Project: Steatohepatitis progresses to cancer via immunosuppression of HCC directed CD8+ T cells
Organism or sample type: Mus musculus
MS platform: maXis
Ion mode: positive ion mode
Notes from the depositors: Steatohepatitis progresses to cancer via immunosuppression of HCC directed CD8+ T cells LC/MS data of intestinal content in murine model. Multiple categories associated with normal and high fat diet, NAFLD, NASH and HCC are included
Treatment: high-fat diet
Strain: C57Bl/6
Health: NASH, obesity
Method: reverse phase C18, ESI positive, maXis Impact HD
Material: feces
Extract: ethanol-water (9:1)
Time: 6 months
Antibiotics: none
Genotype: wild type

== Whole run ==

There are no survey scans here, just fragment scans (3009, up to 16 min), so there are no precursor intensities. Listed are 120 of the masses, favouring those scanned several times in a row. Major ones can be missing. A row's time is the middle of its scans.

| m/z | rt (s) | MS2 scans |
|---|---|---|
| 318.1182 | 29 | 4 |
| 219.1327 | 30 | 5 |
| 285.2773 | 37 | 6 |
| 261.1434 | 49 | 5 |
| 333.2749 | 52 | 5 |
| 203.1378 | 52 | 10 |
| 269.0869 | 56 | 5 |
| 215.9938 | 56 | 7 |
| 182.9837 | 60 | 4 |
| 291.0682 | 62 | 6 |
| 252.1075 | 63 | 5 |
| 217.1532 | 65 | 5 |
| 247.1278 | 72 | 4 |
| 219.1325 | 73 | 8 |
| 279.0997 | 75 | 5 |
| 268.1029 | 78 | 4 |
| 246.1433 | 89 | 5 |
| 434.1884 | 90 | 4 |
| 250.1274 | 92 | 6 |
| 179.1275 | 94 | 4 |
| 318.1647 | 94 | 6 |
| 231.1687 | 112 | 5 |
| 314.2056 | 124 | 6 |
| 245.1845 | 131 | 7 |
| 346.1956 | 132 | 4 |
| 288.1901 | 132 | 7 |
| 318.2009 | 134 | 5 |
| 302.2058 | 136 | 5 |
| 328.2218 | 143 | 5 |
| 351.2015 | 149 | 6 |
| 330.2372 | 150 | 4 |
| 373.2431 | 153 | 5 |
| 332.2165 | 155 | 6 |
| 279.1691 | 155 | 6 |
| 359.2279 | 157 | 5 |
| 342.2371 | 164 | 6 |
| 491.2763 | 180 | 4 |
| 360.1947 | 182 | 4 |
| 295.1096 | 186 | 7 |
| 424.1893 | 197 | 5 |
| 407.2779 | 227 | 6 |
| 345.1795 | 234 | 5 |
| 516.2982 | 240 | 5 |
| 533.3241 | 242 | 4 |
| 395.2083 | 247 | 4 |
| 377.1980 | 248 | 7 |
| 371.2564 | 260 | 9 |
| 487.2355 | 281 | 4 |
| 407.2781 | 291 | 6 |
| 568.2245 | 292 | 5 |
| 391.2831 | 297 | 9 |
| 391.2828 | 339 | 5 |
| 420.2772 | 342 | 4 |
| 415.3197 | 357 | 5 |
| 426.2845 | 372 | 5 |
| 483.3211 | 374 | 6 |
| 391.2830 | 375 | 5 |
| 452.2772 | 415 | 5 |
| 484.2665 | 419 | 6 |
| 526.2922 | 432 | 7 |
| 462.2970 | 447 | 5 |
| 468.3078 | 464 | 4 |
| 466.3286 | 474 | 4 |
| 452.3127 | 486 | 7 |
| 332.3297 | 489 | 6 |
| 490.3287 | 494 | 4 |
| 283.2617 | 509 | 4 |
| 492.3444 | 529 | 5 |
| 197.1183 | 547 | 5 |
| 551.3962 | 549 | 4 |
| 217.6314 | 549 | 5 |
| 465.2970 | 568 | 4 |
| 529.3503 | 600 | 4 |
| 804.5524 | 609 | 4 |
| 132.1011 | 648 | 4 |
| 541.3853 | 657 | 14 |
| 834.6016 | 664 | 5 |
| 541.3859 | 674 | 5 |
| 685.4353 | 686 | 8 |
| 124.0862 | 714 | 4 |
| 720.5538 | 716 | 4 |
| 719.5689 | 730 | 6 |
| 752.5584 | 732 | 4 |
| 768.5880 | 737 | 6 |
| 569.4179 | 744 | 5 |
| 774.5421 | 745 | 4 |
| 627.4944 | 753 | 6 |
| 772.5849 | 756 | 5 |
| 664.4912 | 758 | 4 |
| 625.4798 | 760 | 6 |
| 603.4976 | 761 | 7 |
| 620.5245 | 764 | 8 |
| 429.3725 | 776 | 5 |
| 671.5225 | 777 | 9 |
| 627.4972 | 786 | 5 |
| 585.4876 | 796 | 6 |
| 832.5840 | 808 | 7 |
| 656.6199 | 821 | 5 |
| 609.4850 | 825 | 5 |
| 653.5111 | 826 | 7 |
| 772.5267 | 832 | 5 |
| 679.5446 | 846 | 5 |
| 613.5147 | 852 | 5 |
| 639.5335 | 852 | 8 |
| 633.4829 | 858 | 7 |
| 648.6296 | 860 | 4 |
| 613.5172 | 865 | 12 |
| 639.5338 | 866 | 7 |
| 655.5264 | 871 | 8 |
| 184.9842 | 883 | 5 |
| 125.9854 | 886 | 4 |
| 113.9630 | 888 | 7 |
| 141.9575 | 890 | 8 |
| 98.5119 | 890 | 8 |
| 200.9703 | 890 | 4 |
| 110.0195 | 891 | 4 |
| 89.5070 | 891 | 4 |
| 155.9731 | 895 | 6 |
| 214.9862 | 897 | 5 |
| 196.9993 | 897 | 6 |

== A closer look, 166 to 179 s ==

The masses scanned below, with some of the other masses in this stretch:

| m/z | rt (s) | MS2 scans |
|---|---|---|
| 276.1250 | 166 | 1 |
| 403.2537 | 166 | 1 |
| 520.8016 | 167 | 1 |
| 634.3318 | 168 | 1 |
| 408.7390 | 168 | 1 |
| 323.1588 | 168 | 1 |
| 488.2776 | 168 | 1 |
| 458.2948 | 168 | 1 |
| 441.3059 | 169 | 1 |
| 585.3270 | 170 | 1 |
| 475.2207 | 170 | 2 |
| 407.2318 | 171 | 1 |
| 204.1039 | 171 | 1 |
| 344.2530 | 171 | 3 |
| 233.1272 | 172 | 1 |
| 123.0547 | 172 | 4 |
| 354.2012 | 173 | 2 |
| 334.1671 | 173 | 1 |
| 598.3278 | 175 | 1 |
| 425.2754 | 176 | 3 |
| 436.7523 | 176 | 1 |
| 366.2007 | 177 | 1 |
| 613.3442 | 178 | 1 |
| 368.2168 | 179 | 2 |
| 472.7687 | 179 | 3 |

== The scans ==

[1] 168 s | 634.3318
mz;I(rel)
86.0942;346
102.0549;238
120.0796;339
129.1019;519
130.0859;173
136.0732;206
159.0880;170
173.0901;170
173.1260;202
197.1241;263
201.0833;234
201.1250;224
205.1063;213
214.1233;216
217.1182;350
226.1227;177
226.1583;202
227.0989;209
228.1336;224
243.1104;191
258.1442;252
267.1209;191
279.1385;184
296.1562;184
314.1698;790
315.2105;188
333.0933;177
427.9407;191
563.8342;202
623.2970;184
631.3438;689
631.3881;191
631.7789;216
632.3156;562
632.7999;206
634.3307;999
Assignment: By mass alone: 120.0796 C8H10N+, 102.0549 C4H8NO2+. No confident formula. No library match.

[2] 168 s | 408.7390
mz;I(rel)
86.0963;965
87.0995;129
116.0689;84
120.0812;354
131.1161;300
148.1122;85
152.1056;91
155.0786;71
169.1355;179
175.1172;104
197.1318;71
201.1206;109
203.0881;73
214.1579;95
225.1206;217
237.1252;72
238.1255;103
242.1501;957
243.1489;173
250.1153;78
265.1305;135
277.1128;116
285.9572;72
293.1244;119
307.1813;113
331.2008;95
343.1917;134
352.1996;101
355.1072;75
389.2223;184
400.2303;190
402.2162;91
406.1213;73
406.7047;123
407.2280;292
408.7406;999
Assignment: By mass alone: 148.1122 C10H14N+, 120.0812 C8H10N+, 116.0689 C5H10NO2+, 86.0963 C5H12N+. No confident formula. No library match.

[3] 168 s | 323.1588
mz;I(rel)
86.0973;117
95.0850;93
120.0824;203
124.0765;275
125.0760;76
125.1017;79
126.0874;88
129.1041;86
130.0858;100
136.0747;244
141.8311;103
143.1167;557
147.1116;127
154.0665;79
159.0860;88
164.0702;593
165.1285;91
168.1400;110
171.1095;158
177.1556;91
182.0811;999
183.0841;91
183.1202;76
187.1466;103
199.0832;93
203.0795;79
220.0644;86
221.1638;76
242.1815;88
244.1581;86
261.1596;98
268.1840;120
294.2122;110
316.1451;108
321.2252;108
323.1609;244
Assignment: Best ion formula, uncertain: C16H23N2O5+. A better scan would help confirm this.
Assigned peaks: m/z 95.0850 C7H11+; m/z 130.0858 C6H12NO2+ loss of C10H11NO3; m/z 136.0747 C8H10NO+ loss of C8H13NO4; m/z 143.1167 C7H15N2O+ loss of C9H8O4; m/z 147.1116 C6H15N2O2+ loss of C10H8O3; m/z 164.0702 C9H10NO2+ loss of C7H13NO3; m/z 182.0811 C9H12NO3+ loss of C7H11NO2; m/z 187.1466 C14H19+ loss of C2H4N2O5; m/z 203.0795 C11H11N2O2+ loss of C5H12O3; m/z 221.1638 C13H21N2O+ loss of C3H2O4; m/z 261.1596 C15H21N2O2+ loss of CH2O3; m/z 323.1609 C16H23N2O5+ (precursor)

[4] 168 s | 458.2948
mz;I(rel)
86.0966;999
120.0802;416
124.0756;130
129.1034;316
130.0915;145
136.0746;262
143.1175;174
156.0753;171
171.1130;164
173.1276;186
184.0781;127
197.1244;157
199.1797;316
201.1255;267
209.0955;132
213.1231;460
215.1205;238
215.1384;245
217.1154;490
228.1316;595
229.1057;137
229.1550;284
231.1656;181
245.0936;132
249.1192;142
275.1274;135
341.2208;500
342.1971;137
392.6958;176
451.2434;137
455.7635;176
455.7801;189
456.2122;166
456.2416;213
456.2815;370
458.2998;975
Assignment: By mass alone: 124.0756 C7H10NO+, 120.0802 C8H10N+, 86.0966 C5H12N+. No confident formula. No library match.

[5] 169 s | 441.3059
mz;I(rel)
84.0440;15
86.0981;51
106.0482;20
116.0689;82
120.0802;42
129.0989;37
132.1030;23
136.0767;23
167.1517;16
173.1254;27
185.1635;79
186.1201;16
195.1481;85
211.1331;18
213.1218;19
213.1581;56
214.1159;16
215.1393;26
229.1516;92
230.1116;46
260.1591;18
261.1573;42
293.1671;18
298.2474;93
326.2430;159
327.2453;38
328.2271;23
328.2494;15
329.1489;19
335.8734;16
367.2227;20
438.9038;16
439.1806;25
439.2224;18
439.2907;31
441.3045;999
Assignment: C22H41N4O5+; most likely C22H40N4O5 as [M+H]+. No structure assigned.
Assigned peaks: m/z 84.0440 C4H6NO+; m/z 120.0802 C8H10N+; m/z 185.1635 C10H21N2O+; m/z 195.1481 C11H19N2O+; m/z 211.1331 C12H19O3+; m/z 213.1218 C10H17N2O3+; m/z 213.1581 C11H21N2O2+; m/z 214.1159 C9H16N3O3+; m/z 215.1393 C10H19N2O3+; m/z 230.1116 C9H16N3O4+; m/z 260.1591 C11H22N3O4+ loss of C11H19NO; m/z 298.2474 C16H32N3O2+ loss of C6H9NO3; m/z 326.2430 C17H32N3O3+ loss of C5H9NO2; m/z 328.2271 C21H30NO2+; m/z 367.2227 C19H31N2O5+ loss of C3H10N2; m/z 441.3045 C22H41N4O5+ (precursor)

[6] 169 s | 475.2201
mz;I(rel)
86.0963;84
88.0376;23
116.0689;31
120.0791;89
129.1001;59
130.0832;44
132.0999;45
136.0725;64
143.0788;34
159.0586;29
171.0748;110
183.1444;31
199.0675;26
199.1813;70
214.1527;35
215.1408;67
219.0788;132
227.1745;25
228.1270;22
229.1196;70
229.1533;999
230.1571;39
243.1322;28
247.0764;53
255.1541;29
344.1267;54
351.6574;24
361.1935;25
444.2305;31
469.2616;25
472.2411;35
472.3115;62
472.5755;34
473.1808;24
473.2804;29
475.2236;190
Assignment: C20H35N4O7S+; most likely C20H34N4O7S as [M+H]+. No structure assigned.
Candidates for C20H34N4O7S [M+H]+, with the chance of each: CCC(C)C(NC(=O)C1CCCN1C(=O)C(CCSC)NC(=O)C(N)CC(=O)O)C(=O)O (in silico): 9%; CSCCC(NC(=O)C(N)CC(=O)O)C(=O)N1CCCC1C(=O)NC(CC(C)C)C(=O)O (in silico): 4%; not listed: 87%
Assigned peaks: m/z 86.0963 C5H12N+; m/z 120.0791 C8H10N+; m/z 171.0748 C7H11N2O3+; m/z 229.1533 C11H21N2O3+; m/z 247.0764 C14H15O2S+; m/z 344.1267 C14H22N3O5S+ loss of C6H13NO2; m/z 475.2236 C20H35N4O7S+ (precursor)

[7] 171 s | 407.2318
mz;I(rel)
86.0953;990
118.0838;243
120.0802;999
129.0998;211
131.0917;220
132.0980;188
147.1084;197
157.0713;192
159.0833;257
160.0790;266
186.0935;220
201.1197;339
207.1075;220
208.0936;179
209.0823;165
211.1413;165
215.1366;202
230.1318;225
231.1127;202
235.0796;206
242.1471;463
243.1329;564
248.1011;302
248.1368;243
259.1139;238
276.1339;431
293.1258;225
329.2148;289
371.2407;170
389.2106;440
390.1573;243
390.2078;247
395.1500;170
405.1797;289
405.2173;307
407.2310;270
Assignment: By mass alone: 120.0802 C8H10N+, 86.0953 C5H12N+. Formula candidates: C17H35N4O5S+ 0.10. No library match.

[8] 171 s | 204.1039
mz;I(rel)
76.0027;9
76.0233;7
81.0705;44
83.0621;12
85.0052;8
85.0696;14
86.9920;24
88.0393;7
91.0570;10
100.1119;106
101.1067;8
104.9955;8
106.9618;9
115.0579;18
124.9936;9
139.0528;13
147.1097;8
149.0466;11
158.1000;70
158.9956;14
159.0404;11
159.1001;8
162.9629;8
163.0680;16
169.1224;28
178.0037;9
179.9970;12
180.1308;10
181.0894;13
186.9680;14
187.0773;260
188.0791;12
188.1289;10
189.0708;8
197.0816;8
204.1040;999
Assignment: Best ion formula, uncertain: C9H18NO2S+. The call may need more than this one scan.
Candidates for C9H17NO2S [M+H]+, with the chance of each: 2-pentyl-1,3-thiazolidine-4-carboxylic acid, CCCCCC1NC(C(=O)O)CS1: 18%; 2-pentan-2-yl-1,3-thiazolidine-4-carboxylic acid, CCCC(C)C1NC(C(=O)O)CS1: 7%; CC(C)CCC1NC(C(=O)O)CS1 (in silico): 4%; not listed: 71%
Assigned peaks: m/z 81.0705 C6H9+ loss of C3H9NO2S; m/z 100.1119 C6H14N+ loss of C3H4O2S; m/z 115.0579 C6H11S+ loss of C3H7NO2; m/z 158.1000 C8H16NS+ loss of CH2O2; m/z 187.0773 C9H15O2S+ loss of NH3; m/z 204.1040 C9H18NO2S+ (precursor)

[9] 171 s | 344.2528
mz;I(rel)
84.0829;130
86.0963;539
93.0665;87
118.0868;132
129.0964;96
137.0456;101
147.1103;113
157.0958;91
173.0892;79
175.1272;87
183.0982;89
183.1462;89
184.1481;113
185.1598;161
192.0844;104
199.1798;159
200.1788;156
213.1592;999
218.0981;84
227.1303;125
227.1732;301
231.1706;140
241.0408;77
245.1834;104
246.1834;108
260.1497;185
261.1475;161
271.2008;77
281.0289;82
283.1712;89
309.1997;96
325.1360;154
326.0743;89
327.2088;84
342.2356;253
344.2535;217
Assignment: Best ion formula, uncertain: C17H34N3O4+.
Assigned peaks: m/z 86.0963 C5H12N+; m/z 93.0665 C2H9N2O2+; m/z 118.0868 C5H12NO2+; m/z 137.0456 C7H7NO2+•; m/z 157.0958 C7H13N2O2+ loss of C10H21NO2; m/z 199.1798 C11H23N2O+ loss of C6H11NO3; m/z 213.1592 C11H21N2O2+ loss of C6H13NO2; m/z 227.1732 C12H23N2O2+ loss of C5H11NO2; m/z 231.1706 C11H23N2O3+ loss of C6H11NO; m/z 245.1834 C12H25N2O3+ loss of C5H9NO; m/z 246.1834 C16H24NO+; m/z 271.2008 C14H27N2O3+ loss of C3H7NO; m/z 344.2535 C17H34N3O4+ (precursor)

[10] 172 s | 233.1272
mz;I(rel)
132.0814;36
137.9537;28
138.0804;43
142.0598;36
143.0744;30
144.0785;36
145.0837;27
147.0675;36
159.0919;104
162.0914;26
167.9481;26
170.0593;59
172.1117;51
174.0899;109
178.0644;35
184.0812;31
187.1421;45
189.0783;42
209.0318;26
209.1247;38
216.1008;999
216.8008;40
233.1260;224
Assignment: C13H17N2O2+; most likely C13H16N2O2 as [M+H]+. No structure assigned.
Assigned peaks: m/z 159.0919 C10H11N2+ loss of C3H6O2; m/z 170.0593 C11H8NO+; m/z 172.1117 C12H14N+ loss of CH3NO2; m/z 174.0899 C11H12NO+ loss of C2H5NO; m/z 216.1008 C13H14NO2+ loss of NH3; m/z 233.1260 C13H17N2O2+ (precursor)

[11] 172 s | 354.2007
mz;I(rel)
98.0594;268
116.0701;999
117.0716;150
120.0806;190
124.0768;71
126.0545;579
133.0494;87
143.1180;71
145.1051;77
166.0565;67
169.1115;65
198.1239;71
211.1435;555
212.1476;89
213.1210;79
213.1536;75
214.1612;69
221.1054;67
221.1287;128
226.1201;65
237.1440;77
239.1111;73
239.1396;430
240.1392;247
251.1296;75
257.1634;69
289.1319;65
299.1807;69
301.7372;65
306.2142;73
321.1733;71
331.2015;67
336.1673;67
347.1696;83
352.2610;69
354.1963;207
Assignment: C17H28N3O5+; most likely C17H27N3O5 as [M+H]+. No structure assigned. Likely class: Carboxylic acids and derivatives.
Candidates for C17H27N3O5 [M+H]+, with the chance of each: CCC(C)C(NC(=O)C1CCCN1C=O)C(=O)N1CCCC1C(=O)O (in silico): 12%; CC(C)CC(NC(=O)C1CCCN1C=O)C(=O)N1CCCC1C(=O)O (in silico): 6%; not listed: 82%
Assigned peaks: m/z 98.0594 C5H8NO+; m/z 116.0701 C5H10NO2+; m/z 120.0806 C8H10N+; m/z 126.0545 C6H8NO2+; m/z 133.0494 C5H9O4+; m/z 143.1180 C7H15N2O+; m/z 211.1435 C11H19N2O2+ loss of C6H9NO3; m/z 213.1210 C10H17N2O3+ loss of C7H11NO2; m/z 221.1054 C15H13N2+; m/z 221.1287 C12H17N2O2+ loss of C5H11NO3; m/z 226.1201 C15H16NO+; m/z 237.1440 C9H21N2O5+ loss of C8H7N; m/z 239.1396 C15H17N3+•; m/z 257.1634 C16H21N2O+; m/z 354.1963 C17H28N3O5+ (precursor)

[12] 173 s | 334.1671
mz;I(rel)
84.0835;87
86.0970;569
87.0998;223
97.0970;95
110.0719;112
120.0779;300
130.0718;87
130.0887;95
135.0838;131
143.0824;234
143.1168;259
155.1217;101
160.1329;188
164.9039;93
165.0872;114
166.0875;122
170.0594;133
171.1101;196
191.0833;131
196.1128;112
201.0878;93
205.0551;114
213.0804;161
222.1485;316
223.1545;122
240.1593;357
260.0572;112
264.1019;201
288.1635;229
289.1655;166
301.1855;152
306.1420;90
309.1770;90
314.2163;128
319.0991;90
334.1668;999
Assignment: Ion formula C15H28NO5S+; adduct and structure open. A better scan would help confirm this.

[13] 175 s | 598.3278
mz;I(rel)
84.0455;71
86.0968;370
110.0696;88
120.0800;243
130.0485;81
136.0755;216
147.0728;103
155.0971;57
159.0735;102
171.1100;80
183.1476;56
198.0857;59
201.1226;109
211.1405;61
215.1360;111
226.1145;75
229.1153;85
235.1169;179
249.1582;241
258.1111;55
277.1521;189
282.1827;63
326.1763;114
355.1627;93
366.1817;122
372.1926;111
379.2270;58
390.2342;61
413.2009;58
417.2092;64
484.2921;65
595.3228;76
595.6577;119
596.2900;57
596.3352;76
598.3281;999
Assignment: Best ion formula, uncertain: C28H45N7NaO6+. Another ion of the same compound would help confirm this.
Assigned peaks: m/z 86.0968 C5H12N+; m/z 120.0800 C8H10N+; m/z 130.0485 C5H8NO3+; m/z 136.0755 C8H10NO+; m/z 159.0735 C4H12N2NaO3+; m/z 171.1100 C6H16N2NaO2+; m/z 183.1476 C10H19N2O+; m/z 198.0857 C8H12N3O3+; m/z 215.1360 C8H20N2NaO3+; m/z 249.1582 C14H21N2O2+; m/z 258.1111 C15H16NO3+; m/z 413.2009 C21H30N2NaO5+ loss of C7H15N5O; m/z 484.2921 C26H38N5O4+ loss of C2H7N2NaO2; m/z 598.3281 C28H45N7NaO6+ (precursor)

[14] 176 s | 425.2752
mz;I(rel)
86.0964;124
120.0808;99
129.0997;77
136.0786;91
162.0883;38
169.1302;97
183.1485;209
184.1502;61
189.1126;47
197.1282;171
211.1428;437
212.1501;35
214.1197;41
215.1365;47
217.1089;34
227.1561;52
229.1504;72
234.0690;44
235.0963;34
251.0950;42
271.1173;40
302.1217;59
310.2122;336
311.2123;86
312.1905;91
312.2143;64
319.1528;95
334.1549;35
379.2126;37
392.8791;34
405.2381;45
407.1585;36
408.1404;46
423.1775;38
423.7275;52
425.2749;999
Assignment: Best ion formula, uncertain: C21H37N4O5+.
Assigned peaks: m/z 86.0964 C5H12N+; m/z 120.0808 C8H10N+; m/z 183.1485 C10H19N2O+; m/z 189.1126 C10H13N4+; m/z 197.1282 C10H17N2O2+; m/z 211.1428 C11H19N2O2+; m/z 215.1365 C10H19N2O3+; m/z 235.0963 C13H15O4+ loss of C8H22N4O; m/z 311.2123 C20H27N2O+; m/z 312.1905 C15H26N3O4+ loss of C6H11NO; m/z 425.2749 C21H37N4O5+ (precursor)

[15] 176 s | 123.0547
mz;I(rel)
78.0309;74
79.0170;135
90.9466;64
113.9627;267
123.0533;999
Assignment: C6H7N2O+; most likely C6H6N2O as [M+H]+. No structure assigned.

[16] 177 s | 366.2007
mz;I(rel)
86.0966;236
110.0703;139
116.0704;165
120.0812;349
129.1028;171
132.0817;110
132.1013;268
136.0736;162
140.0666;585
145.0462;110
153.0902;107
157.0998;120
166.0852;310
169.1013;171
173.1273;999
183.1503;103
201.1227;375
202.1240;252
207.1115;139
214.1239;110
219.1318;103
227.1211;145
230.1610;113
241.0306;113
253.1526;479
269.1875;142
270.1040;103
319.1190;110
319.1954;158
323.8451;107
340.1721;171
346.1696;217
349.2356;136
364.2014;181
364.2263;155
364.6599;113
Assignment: Best ion formula, uncertain: C18H28N3O5+.
Candidates for C18H27N3O5 [M+H]+, with the chance of each: Ser-Leu-Phe, CC(C)CC(NC(=O)C(N)CO)C(=O)NC(Cc1ccccc1)C(=O)O: 13%; Ser-Ile-Phe, CCC(C)C(NC(=O)C(N)CO)C(=O)NC(Cc1ccccc1)C(=O)O: 12%; Leu-Ser-Phe, CC(C)CC(N)C(=O)NC(CO)C(=O)NC(Cc1ccccc1)C(=O)O: 10%; CC(C)CC(NC(=O)C(O)CN)C(=O)NC(Cc1ccccc1)C(=O)O: 4%; Thr-Val-Phe, CC(C)C(NC(=O)C(N)C(C)O)C(=O)NC(Cc1ccccc1)C(=O)O: 4%; not listed: 57%
Assigned peaks: m/z 86.0966 C5H12N+; m/z 110.0703 C5H8N3+; m/z 116.0704 C5H10NO2+; m/z 120.0812 C8H10N+; m/z 129.1028 C6H13N2O+; m/z 132.1013 C6H14NO2+; m/z 153.0902 C9H13O2+; m/z 157.0998 C12H13+; m/z 166.0852 C9H12NO2+; m/z 169.1013 C13H13+ loss of C5H15N3O5; m/z 173.1273 C8H17N2O2+ loss of C10H11NO3; m/z 201.1227 C9H17N2O3+ loss of C9H11NO2; m/z 207.1115 C11H15N2O2+ loss of C7H13NO3; m/z 219.1318 C9H19N2O4+ loss of C9H9NO; m/z 253.1526 C13H21N2O3+ loss of C5H7NO2; m/z 269.1875 C17H23N3+•

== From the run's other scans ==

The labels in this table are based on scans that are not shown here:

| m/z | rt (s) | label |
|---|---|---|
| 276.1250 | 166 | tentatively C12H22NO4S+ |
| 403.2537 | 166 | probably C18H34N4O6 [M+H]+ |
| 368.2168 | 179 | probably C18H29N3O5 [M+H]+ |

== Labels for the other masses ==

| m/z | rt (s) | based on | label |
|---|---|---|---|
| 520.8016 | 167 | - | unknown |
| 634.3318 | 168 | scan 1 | unknown |
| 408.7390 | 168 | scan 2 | unknown |
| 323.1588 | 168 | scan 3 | tentatively C16H23N2O5+ |
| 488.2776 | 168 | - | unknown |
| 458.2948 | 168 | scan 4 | unknown |
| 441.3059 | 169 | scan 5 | probably C22H40N4O5 [M+H]+ |
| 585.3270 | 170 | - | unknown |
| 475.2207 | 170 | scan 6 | probably C20H34N4O7S [M+H]+ |
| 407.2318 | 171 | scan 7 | unknown |
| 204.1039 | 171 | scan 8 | tentatively C9H18NO2S+ |
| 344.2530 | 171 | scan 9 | tentatively C17H34N3O4+ |
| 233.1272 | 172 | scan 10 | probably C13H16N2O2 [M+H]+ |
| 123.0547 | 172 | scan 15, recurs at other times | probably C6H6N2O [M+H]+ (perhaps background, or a peak's tail) |
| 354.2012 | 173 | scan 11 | probably C17H27N3O5 [M+H]+ |
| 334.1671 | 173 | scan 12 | probably C15H28NO5S+ |
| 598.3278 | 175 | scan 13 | tentatively C28H45N7NaO6+ |
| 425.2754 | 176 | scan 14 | tentatively C21H37N4O5+ |
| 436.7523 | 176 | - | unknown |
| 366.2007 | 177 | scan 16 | tentatively C18H28N3O5+ |
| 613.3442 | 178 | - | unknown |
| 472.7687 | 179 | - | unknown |